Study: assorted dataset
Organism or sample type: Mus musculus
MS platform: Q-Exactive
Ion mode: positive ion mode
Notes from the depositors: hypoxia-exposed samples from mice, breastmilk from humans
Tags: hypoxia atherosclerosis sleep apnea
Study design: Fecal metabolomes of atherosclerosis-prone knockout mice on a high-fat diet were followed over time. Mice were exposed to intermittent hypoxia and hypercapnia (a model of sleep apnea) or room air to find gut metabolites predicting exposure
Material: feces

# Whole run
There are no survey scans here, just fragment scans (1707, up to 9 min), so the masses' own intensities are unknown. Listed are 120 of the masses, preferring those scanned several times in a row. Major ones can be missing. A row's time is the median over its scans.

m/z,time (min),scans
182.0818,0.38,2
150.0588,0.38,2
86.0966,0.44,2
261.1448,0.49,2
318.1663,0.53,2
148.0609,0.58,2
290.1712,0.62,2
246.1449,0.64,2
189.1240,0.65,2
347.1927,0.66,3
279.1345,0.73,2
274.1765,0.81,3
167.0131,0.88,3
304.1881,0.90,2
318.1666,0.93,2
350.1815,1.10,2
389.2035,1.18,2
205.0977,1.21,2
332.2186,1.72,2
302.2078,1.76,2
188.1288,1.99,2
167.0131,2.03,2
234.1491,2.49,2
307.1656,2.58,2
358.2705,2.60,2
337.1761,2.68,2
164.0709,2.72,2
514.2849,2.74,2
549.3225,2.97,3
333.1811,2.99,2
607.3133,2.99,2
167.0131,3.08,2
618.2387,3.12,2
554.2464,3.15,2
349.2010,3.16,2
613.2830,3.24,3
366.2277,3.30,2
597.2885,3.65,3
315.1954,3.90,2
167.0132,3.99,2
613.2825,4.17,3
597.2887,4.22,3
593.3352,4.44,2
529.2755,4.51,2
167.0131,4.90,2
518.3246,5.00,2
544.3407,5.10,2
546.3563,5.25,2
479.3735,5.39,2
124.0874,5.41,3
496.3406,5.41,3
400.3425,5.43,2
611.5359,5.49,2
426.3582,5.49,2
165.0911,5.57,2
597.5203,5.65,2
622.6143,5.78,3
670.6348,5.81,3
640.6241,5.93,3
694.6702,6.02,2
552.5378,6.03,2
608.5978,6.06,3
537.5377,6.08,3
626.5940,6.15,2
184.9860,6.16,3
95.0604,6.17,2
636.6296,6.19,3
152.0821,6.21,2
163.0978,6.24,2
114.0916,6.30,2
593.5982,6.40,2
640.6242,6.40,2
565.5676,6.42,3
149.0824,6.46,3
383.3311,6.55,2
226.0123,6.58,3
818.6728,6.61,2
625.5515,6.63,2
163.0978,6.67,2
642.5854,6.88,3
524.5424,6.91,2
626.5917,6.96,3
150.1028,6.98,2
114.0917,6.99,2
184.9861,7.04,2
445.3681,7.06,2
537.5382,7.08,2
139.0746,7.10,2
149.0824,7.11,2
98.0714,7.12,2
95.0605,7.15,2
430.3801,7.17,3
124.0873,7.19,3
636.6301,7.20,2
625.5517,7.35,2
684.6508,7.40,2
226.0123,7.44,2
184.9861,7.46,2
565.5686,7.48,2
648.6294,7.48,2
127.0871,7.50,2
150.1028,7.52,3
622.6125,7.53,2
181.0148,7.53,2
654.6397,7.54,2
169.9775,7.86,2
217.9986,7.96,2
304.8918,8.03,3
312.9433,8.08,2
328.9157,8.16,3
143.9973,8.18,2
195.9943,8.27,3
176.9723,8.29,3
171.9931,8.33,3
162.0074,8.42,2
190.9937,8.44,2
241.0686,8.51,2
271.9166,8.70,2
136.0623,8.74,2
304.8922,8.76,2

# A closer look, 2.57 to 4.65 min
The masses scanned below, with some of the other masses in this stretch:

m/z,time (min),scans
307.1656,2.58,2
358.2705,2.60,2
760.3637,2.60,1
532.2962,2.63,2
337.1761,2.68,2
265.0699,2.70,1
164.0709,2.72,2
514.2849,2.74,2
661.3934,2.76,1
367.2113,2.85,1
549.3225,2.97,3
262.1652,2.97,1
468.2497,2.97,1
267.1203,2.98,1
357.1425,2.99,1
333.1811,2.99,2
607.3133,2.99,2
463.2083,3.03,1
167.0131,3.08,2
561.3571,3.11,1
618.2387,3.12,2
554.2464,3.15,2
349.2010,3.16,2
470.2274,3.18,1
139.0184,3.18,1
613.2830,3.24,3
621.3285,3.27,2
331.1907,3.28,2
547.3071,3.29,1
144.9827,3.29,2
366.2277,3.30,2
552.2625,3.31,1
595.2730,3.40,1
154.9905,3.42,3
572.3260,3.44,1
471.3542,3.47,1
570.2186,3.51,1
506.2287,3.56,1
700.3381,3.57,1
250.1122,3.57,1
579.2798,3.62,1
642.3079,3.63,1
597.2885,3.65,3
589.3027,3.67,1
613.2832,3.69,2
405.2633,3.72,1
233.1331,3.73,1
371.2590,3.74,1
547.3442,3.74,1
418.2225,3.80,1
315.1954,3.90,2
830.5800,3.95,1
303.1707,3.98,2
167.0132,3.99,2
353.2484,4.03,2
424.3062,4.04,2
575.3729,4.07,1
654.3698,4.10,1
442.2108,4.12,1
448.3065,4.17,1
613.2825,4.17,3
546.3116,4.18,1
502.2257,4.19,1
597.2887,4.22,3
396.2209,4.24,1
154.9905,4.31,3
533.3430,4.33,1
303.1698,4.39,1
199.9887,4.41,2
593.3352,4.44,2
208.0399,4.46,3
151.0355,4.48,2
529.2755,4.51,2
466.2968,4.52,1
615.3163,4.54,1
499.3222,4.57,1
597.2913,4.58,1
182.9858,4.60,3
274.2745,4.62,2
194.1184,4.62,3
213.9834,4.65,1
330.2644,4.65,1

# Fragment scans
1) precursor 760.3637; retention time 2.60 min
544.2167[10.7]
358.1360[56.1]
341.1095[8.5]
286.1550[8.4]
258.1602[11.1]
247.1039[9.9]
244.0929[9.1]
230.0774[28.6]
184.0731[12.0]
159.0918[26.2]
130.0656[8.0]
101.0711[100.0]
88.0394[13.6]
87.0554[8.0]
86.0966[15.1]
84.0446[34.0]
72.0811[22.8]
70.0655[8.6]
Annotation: Likely formula C34H49N9O11 ([M+H]+, ion C34H50N9O11+). Class: Polypeptides.
Annotated peaks:
- 70.0655 C4H8N+
- 72.0811 C4H10N+
- 84.0446 C4H6NO+
- 86.0966 C5H12N+
- 87.0554 C3H7N2O+
- 88.0394 C3H6NO2+
- 101.0711 C4H9N2O+
- 130.0656 C9H8N+
- 159.0918 C10H11N2+
- 230.0774 C8H12N3O5+
- 244.0929 C9H14N3O5+
- 247.1039 C8H15N4O5+
- 258.1602 C15H20N3O+
- 286.1550 C16H20N3O2+
- 544.2167 C24H30N7O8+
Possible structures for C34H49N9O11 [M+H]+ (probability):
- CC(C)C(NC(=O)C(NC(=O)C(Cc1c[nH]c2ccccc12)NC(=O)C(CCC(N)=O)NC(=O)C(CC(=O)O)NC(=O)C(N)CC(N)=O)C(C)C)C(=O)O (in silico): 0.20
- something else: 0.80

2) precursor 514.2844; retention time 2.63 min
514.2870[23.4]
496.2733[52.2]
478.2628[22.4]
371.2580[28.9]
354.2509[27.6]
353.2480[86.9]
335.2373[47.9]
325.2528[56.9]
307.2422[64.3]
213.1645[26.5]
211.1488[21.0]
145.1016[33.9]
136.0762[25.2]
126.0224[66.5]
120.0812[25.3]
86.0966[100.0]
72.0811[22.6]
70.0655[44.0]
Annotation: Composition C26H44NO7S+; not identified further. Class: Steroids and steroid derivatives.
Annotated peaks:
- 70.0655 C4H8N+
- 72.0811 C4H10N+
- 86.0966 C5H12N+
- 120.0812 C8H10N+
- 126.0224 C2H8NO3S+
- 136.0762 C8H10NO+
- 145.1016 C11H13+
- 211.1488 C16H19+
- 213.1645 C16H21+
- 307.2422 C23H31+
- 325.2528 C23H33O+
- 335.2373 C24H31O+
- 353.2480 C24H33O2+
- 371.2580 C24H35O3+
- 478.2628 C26H40NO5S+ loss of 2 H2O
- 496.2733 C26H42NO6S+ loss of H2O
- 514.2870 C26H44NO7S+ precursor

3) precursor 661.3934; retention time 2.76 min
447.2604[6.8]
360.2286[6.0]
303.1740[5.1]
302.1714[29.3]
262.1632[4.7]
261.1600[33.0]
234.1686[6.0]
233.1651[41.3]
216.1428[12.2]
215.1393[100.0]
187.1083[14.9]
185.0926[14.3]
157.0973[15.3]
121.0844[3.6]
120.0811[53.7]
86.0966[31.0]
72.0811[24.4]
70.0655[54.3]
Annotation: Likely formula C33H52N6O8 ([M+H]+, ion C33H53N6O8+). Class: Polypeptides.
Annotated peaks:
- 70.0655 C4H8N+
- 72.0811 C4H10N+
- 86.0966 C5H12N+
- 120.0811 C8H10N+
- 157.0973 C7H13N2O2+
- 185.0926 C8H13N2O3+
- 187.1083 C8H15N2O3+
- 215.1393 C10H19N2O3+
- 233.1651 C14H21N2O+
- 261.1600 C15H21N2O2+
- 302.1714 C13H24N3O5+
- 360.2286 C20H30N3O3+
- 447.2604 C23H35N4O5+
Possible structures for C33H52N6O8 [M+H]+ (probability):
- CC(C)CC(NC(=O)C(N)Cc1ccccc1)C(=O)NC(C(=O)NC(CO)C(=O)N1CCCC1C(=O)NC(C(=O)O)C(C)C)C(C)C (in silico): 0.14
- something else: 0.86

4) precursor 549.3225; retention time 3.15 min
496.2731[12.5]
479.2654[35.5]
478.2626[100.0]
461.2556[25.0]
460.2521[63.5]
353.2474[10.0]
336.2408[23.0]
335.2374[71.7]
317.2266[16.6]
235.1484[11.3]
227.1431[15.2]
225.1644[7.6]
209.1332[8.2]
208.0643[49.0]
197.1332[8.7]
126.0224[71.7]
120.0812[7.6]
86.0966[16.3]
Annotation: Likely formula C26H45NO8S ([M+NH4]+, ion C26H49N2O8S+). Class: Steroids and steroid derivatives. A better scan would help confirm this.
Annotated peaks:
- 86.0966 C5H12N+
- 120.0812 C8H10N+
- 126.0224 C2H8NO3S+
- 197.1332 C15H17+
- 208.0643 C7H14NO4S+
- 225.1644 C17H21+
- 227.1431 C16H19O+
- 317.2266 C16H33N2O2S+
- 460.2521 C26H38NO4S+
- 478.2626 C26H40NO5S+
- 496.2731 C26H42NO6S+ loss of 2 H2O + NH3

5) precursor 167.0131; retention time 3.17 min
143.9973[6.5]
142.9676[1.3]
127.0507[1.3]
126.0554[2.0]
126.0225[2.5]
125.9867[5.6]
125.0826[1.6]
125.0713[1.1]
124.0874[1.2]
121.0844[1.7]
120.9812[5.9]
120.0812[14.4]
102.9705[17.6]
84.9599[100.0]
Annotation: Probably not a sample metabolite as such: calcium adduct ion, CaC5H7N2O2+.

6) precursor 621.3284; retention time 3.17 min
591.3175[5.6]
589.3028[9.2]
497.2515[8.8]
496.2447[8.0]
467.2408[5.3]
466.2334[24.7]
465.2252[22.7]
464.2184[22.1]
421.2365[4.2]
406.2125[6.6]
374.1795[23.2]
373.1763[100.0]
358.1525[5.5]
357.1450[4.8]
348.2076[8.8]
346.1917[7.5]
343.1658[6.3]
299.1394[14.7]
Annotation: Ion formula probably C34H45N4O7+.
Annotated peaks:
- 299.1394 C17H19N2O3+
- 343.1658 C19H23N2O4+
- 346.1917 C22H24N3O+
- 348.2076 C22H26N3O+
- 357.1450 C19H21N2O5+
- 373.1763 C20H25N2O5+
- 406.2125 C24H28N3O3+
- 464.2184 C26H30N3O5+
- 465.2252 C26H31N3O5+•
- 466.2334 C26H32N3O5+
- 496.2447 C27H34N3O6+
- 589.3028 C33H41N4O6+ loss of CH4O
- 591.3175 C33H43N4O6+ loss of CH2O

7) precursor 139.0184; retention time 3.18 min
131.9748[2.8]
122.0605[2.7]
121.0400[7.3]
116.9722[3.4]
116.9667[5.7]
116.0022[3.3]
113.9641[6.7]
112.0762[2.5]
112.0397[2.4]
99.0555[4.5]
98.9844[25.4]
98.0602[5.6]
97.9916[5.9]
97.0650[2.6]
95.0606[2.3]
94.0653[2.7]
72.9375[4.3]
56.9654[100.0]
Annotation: Reads as inorganic or metal-containing ion. A better scan would help confirm this.

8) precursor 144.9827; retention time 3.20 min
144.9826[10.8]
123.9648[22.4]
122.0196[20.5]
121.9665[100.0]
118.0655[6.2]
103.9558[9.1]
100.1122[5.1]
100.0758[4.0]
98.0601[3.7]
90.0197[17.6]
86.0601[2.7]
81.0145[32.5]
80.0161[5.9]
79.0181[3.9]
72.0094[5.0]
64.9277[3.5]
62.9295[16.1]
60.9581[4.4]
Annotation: Reads as inorganic or metal-containing ion. A better scan would help confirm this.

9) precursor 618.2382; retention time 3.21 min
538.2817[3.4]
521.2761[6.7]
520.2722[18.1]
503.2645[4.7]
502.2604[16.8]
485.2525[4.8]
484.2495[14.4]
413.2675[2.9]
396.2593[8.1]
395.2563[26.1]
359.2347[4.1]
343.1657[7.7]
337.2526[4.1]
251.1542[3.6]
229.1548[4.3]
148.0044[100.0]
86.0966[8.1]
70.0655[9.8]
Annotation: [M+Na]+ of C26H45NO10S2; a weak lead is 3-Sulfocholyltaurine, CC(CCC(=O)NCCS(=O)(=O)O)C1CCC2C3C(O)CC4CC(OS(=O)(=O)O)CCC4(C)C3CC(O)C12C or something close to it. Class: Steroids and steroid derivatives.
Annotated peaks:
- 70.0655 C4H8N+
- 86.0966 C5H12N+
- 148.0044 C2H7NNaO3S+
- 337.2526 C24H33O+
- 502.2604 C25H42O8S+•
- 520.2722 C26H43NNaO6S+ loss of H2O4S
Possible structures for C26H45NO10S2 [M+Na]+ (probability):
- 3-Sulfocholyltaurine, CC(CCC(=O)NCCS(=O)(=O)O)C1CCC2C3C(O)CC4CC(OS(=O)(=O)O)CCC4(C)C3CC(O)C12C: 0.14
- CC(CCC(=O)NCCS(=O)(=O)O)C1CCC2C3C(OS(=O)(=O)O)CC4CC(O)CCC4(C)C3CC(O)C12C: 0.09
- CC(CCC(=O)NCCS(=O)(=O)O)C1CCC2C3C(OS(=O)(=O)O)C(O)C4CC(O)CCC4(C)C3CCC12C: 0.07
- something else: 0.70

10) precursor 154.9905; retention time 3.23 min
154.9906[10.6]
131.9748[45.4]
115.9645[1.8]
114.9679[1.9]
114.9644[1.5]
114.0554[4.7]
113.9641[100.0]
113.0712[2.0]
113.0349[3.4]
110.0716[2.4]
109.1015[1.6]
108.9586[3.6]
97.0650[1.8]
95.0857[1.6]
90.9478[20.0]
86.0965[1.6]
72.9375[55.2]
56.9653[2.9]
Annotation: Reads as inorganic or metal-containing ion.

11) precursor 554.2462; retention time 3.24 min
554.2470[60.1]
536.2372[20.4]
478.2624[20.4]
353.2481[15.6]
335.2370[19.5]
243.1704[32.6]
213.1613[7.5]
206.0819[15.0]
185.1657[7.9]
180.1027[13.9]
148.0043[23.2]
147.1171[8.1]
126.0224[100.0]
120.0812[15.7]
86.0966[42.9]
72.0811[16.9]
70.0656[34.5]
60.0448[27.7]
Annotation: Losses from the precursor: H2O to 536.2372. Low-mass fragments fit 147.1171 C11H15+, 120.0812 C8H10N+, 86.0966 C5H12N+, 72.0811 C4H10N+, 70.0656 C4H8N+, 60.0448 C2H6NO+. Commonly read as 120.0812 (phenylalanine immonium), 86.0966 (leucine or isoleucine immonium), 70.0656 (proline immonium), though other structures fit. Formula: undetermined. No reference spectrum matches.

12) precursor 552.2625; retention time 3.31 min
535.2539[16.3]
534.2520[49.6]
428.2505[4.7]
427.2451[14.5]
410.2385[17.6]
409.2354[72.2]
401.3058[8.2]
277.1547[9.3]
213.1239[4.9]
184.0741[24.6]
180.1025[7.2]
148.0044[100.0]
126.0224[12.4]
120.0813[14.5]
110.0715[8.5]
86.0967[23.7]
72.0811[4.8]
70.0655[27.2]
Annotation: Ion formula probably C26H43NNaO8S+. Another ion of the same compound would help confirm this.
Annotated peaks:
- 70.0655 C4H8N+
- 72.0811 C4H10N+
- 86.0967 C5H12N+
- 120.0813 C8H10N+
- 126.0224 C2H8NO3S+
- 148.0044 C2H7NNaO3S+
- 180.1025 C10H14NO2+
- 427.2451 C24H36NaO5+
- 534.2520 C26H41NNaO7S+ loss of H2O

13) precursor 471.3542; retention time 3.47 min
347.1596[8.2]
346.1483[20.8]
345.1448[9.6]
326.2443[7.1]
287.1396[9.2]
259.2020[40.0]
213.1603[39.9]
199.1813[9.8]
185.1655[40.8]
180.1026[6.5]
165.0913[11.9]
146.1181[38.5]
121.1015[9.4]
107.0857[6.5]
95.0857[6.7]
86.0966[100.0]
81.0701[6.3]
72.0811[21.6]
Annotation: Likely formula C24H46N4O5 ([M+H]+, ion C24H47N4O5+). Class: Polypeptides.
Annotated peaks:
- 72.0811 C4H10N+
- 81.0701 C6H9+
- 86.0966 C5H12N+
- 95.0857 C7H11+
- 107.0857 C8H11+
- 121.1015 C9H13+
- 146.1181 C7H16NO2+
- 165.0913 C10H13O2+
- 180.1026 C10H14NO2+
- 185.1655 C10H21N2O+
- 199.1813 C11H23N2O+
- 213.1603 C11H21N2O2+
- 259.2020 C13H27N2O3+
- 326.2443 C17H32N3O3+

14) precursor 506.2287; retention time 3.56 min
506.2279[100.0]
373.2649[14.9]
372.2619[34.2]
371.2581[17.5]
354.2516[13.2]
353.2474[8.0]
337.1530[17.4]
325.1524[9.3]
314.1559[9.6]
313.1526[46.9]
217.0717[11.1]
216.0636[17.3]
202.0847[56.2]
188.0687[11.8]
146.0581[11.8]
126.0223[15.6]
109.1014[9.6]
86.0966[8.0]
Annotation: Likely formula C26H33N3O6 ([M+Na]+, ion C26H33N3NaO6+).
Annotated peaks:
- 86.0966 C5H12N+
- 109.1014 C8H13+
- 146.0581 C7H9NNaO+
- 188.0687 C9H11NNaO2+
- 202.0847 C10H13NNaO2+
- 216.0636 C10H11NNaO3+
- 217.0717 C9H13O6+
- 313.1526 C16H22N2NaO3+
- 325.1524 C17H22N2NaO3+
- 337.1530 C18H22N2NaO3+
- 353.2474 C24H33O2+
- 506.2279 C26H33N3NaO6+ precursor

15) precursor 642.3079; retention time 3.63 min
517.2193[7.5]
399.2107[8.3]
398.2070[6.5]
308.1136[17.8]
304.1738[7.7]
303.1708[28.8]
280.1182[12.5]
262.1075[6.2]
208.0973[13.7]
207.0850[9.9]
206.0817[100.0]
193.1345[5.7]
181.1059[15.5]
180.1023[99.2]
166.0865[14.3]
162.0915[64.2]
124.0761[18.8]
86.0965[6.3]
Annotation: Low-mass fragments fit 124.0761 C7H10NO+, 86.0965 C5H12N+. Formula: undetermined. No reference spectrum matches.

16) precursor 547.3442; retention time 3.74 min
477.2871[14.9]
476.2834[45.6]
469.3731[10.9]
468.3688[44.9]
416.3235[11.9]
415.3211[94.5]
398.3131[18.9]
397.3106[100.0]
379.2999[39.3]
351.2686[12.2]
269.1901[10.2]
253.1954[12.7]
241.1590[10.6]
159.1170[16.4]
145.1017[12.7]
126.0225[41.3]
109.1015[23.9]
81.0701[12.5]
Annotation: Low-mass fragments fit 159.1170 C12H15+, 145.1017 C11H13+, 109.1015 C8H13+, 81.0701 C6H9+. Formula: undetermined. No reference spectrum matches.

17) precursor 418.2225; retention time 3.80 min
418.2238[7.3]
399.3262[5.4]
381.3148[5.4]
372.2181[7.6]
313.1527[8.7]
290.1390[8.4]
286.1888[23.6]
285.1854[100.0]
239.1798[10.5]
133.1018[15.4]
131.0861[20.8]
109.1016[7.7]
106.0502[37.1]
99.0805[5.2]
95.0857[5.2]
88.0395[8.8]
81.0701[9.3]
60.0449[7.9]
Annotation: Ion formula probably C23H32NO6+.
Annotated peaks:
- 60.0449 C2H6NO+
- 81.0701 C6H9+
- 88.0395 C3H6NO2+
- 95.0857 C7H11+
- 99.0805 C6H11O+
- 106.0502 C3H8NO3+
- 109.1016 C8H13+
- 131.0861 C10H11+
- 133.1018 C10H13+
- 239.1798 C18H23+
- 285.1854 C19H25O2+
- 290.1390 C16H20NO4+
- 372.2181 C22H30NO4+ loss of CH2O2
- 418.2238 C23H32NO6+ precursor

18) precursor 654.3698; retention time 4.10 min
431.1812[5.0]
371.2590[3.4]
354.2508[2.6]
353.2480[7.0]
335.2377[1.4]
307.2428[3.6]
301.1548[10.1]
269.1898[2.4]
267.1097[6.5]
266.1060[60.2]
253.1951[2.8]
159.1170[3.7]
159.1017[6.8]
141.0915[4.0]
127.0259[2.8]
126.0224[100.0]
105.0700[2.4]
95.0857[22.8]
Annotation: Low-mass fragments fit 159.1017 C8H15O3+, 95.0857 C7H11+. Formula: undetermined. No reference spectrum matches.

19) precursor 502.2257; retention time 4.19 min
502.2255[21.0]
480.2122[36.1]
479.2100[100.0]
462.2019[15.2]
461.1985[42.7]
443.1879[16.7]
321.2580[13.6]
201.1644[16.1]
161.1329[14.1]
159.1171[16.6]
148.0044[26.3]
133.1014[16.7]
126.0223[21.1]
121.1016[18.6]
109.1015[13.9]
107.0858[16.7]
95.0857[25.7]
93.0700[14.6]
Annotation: Low-mass fragments fit 161.1329 C12H17+, 159.1171 C12H15+, 133.1014 C10H13+, 121.1016 C9H13+, 109.1015 C8H13+, 107.0858 C8H11+, 95.0857 C7H11+, 93.0700 C7H9+. Formula: undetermined. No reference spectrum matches.

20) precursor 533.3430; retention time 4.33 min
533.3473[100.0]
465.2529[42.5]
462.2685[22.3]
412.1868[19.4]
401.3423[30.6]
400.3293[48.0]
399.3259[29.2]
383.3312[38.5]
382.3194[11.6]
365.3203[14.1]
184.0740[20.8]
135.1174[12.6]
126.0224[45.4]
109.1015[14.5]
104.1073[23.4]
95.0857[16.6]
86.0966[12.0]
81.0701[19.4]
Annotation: Low-mass fragments fit 135.1174 C10H15+, 109.1015 C8H13+, 104.1073 C5H14NO+, 95.0857 C7H11+, 86.0966 C5H12N+, 81.0701 C6H9+. Commonly read as 104.1073 (choline), though other structures fit. Formula: undetermined. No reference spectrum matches.

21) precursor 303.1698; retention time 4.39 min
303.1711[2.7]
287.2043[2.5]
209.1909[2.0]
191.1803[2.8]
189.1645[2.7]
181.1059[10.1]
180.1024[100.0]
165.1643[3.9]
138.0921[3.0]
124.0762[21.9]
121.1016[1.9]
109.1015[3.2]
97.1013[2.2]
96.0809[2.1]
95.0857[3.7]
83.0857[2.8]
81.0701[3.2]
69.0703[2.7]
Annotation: Ion formula probably C17H23N2O3+.
Annotated peaks:
- 124.0762 C7H10NO+
- 180.1024 C10H14NO2+
- 303.1711 C17H23N2O3+ precursor

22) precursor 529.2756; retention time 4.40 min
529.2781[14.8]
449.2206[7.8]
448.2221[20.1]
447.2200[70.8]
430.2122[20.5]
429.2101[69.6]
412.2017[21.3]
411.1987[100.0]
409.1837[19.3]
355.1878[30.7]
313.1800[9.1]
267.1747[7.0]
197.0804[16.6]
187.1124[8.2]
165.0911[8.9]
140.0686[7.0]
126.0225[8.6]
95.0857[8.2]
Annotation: Low-mass fragments fit 95.0857 C7H11+. Formula: undetermined. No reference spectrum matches.

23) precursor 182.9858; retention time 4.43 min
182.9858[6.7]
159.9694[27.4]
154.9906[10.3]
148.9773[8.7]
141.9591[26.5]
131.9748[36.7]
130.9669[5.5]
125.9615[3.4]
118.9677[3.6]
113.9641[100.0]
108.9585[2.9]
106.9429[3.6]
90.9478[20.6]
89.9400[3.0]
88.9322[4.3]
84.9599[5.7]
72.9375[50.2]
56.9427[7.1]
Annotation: Reads as inorganic or metal-containing ion.

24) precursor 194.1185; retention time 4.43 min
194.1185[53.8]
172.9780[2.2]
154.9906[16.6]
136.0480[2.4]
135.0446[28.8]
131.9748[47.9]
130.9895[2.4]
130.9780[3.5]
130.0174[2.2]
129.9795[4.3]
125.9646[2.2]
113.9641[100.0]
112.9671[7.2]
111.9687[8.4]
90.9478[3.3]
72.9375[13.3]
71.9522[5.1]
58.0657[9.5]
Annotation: Ion formula probably C11H16NO2+. A better scan would help confirm this. Much of the strong signal is not assigned to this ion.

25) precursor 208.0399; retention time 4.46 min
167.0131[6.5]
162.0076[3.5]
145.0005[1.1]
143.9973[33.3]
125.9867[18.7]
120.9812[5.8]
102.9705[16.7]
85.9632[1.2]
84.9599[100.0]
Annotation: Probably not a sample metabolite as such: calcium adduct ion, CaC7H10N3O2+.

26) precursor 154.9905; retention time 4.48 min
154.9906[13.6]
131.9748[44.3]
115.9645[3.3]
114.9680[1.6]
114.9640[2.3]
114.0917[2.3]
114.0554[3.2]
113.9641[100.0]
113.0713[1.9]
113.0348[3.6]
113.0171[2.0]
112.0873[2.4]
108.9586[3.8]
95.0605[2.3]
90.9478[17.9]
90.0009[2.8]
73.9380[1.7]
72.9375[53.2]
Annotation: Reads as inorganic or metal-containing ion.

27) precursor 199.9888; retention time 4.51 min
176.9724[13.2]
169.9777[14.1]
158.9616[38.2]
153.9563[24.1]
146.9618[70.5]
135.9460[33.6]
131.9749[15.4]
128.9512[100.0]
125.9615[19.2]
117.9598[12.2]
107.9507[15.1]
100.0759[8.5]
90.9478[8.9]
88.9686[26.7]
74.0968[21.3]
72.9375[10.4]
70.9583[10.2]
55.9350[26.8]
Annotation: Reads as inorganic or metal-containing ion.

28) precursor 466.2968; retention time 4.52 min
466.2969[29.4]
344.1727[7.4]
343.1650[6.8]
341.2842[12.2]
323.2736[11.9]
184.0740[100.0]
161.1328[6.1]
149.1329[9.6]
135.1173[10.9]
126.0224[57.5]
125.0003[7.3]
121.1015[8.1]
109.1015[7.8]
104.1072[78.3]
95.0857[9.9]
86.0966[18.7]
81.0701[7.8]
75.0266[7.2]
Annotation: Low-mass fragments fit 161.1328 C12H17+, 149.1329 C11H17+, 135.1173 C10H15+, 121.1015 C9H13+, 109.1015 C8H13+, 104.1072 C5H14NO+, 95.0857 C7H11+, 86.0966 C5H12N+, 81.0701 C6H9+. Commonly read as 104.1072 (choline), though other structures fit. Formula: undetermined. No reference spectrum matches.

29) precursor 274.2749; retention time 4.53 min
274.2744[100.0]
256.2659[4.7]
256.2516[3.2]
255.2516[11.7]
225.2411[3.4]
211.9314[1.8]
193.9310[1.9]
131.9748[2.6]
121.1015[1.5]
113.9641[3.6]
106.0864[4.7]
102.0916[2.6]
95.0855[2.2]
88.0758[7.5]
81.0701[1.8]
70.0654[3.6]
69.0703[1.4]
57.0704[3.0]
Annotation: Composition C16H36NO2+; not identified further.

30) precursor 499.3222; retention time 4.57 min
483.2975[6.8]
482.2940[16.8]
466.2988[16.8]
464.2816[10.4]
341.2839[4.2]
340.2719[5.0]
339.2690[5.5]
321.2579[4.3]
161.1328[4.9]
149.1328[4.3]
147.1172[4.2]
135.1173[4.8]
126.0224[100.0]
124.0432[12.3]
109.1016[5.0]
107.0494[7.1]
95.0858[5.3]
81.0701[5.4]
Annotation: Ion formula probably C26H47N2O5S+.
Annotated peaks:
- 81.0701 C6H9+
- 95.0858 C7H11+
- 107.0494 C7H7O+
- 109.1016 C8H13+
- 124.0432 C3H10NO2S+
- 126.0224 C2H8NO3S+
- 135.1173 C10H15+
- 147.1172 C11H15+
- 149.1328 C11H17+
- 161.1328 C12H17+
- 339.2690 C24H35O+
- 341.2839 C24H37O+
- 482.2940 C26H44NO5S+ loss of NH3

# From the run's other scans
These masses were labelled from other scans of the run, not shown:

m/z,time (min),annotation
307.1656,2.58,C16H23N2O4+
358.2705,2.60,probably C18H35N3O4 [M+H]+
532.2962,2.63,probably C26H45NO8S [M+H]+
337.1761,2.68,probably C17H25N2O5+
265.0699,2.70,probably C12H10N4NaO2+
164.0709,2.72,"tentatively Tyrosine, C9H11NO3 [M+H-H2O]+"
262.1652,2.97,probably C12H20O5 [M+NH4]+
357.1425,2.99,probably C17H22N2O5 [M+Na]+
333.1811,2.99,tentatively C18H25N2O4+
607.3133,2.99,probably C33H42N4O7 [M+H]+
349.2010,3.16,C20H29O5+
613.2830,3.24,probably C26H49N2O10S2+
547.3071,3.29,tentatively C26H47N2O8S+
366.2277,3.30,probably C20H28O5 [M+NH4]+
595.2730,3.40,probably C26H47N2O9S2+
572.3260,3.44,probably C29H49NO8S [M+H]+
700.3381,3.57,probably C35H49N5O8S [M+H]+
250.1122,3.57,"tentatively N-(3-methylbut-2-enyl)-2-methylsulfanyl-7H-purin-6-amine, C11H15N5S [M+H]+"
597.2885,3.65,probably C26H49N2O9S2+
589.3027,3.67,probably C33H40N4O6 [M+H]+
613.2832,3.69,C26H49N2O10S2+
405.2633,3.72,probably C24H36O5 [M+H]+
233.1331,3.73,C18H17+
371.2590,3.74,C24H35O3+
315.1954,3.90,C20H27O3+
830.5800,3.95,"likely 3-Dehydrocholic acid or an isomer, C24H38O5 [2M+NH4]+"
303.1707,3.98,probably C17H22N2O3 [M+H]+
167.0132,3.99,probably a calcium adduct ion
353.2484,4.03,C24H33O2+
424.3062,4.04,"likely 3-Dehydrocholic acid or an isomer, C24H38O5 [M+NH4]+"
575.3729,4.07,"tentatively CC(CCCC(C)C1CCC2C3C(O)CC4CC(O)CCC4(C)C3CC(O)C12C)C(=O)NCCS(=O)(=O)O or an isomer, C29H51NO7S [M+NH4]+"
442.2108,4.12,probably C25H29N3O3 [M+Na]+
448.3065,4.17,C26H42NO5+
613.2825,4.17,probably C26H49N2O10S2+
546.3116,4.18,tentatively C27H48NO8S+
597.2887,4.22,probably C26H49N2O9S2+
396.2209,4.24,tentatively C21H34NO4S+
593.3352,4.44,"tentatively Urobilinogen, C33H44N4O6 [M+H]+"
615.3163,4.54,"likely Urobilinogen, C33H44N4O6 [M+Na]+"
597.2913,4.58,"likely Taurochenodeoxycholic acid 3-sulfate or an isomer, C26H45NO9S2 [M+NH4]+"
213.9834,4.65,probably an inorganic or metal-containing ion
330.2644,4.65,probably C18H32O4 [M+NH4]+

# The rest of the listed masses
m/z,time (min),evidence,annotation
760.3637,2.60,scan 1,probably C34H49N9O11 [M+H]+
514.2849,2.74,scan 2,C26H44NO7S+
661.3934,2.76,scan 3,probably C33H52N6O8 [M+H]+
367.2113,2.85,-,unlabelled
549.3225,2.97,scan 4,probably C26H45NO8S [M+NH4]+
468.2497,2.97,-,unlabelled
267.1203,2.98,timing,probably [M+Na]+ of the molecule that gives 262.1652 (C12H20O5)
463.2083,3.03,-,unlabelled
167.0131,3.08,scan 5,probably a calcium adduct ion
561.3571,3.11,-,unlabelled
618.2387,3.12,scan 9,"tentatively 3-Sulfocholyltaurine or an isomer, C26H45NO10S2 [M+Na]+"
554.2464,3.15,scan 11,unlabelled
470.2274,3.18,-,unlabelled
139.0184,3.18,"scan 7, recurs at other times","probably an inorganic or metal-containing ion (perhaps background, or a peak's tail)"
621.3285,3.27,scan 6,tentatively C34H45N4O7+
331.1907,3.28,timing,probably [M+H-H2O]+ of the molecule that gives 366.2277 (C20H28O5)
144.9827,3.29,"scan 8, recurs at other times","probably an inorganic or metal-containing ion (perhaps background, or a peak's tail)"
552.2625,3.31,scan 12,tentatively C26H43NNaO8S+
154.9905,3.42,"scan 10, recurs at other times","probably an inorganic or metal-containing ion (perhaps background, or a peak's tail)"
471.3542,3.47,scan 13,probably C24H46N4O5 [M+H]+
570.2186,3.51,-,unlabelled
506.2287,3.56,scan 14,probably C26H33N3O6 [M+Na]+
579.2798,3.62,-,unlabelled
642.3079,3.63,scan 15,unlabelled
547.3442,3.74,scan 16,unlabelled
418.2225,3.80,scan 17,tentatively C23H32NO6+
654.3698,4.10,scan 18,unlabelled
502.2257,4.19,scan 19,unlabelled
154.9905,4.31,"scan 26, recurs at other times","probably an inorganic or metal-containing ion (perhaps background, or a peak's tail)"
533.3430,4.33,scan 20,unlabelled
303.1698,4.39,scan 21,tentatively C17H23N2O3+
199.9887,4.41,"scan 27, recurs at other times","probably an inorganic or metal-containing ion (perhaps background, or a peak's tail)"
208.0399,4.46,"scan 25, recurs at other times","probably a calcium adduct ion (perhaps background, or a peak's tail)"
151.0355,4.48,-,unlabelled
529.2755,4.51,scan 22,unlabelled
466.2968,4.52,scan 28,unlabelled
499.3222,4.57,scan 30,tentatively C26H47N2O5S+
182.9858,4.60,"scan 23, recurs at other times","probably an inorganic or metal-containing ion (perhaps background, or a peak's tail)"
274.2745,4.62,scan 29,probably C16H36NO2+
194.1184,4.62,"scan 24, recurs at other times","tentatively C11H16NO2+ (the spectrum may be mixed) (perhaps background, or a peak's tail)"

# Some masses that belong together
- At 2.97 min, 2 masses probably come from one molecule, C12H20O5: 262.1652 [M+NH4]+ and 267.1203 [M+Na]+.
- At 3.30 min, 2 masses probably come from one molecule, C20H28O5: 366.2277 [M+NH4]+ and 331.1907 [M+H-H2O]+.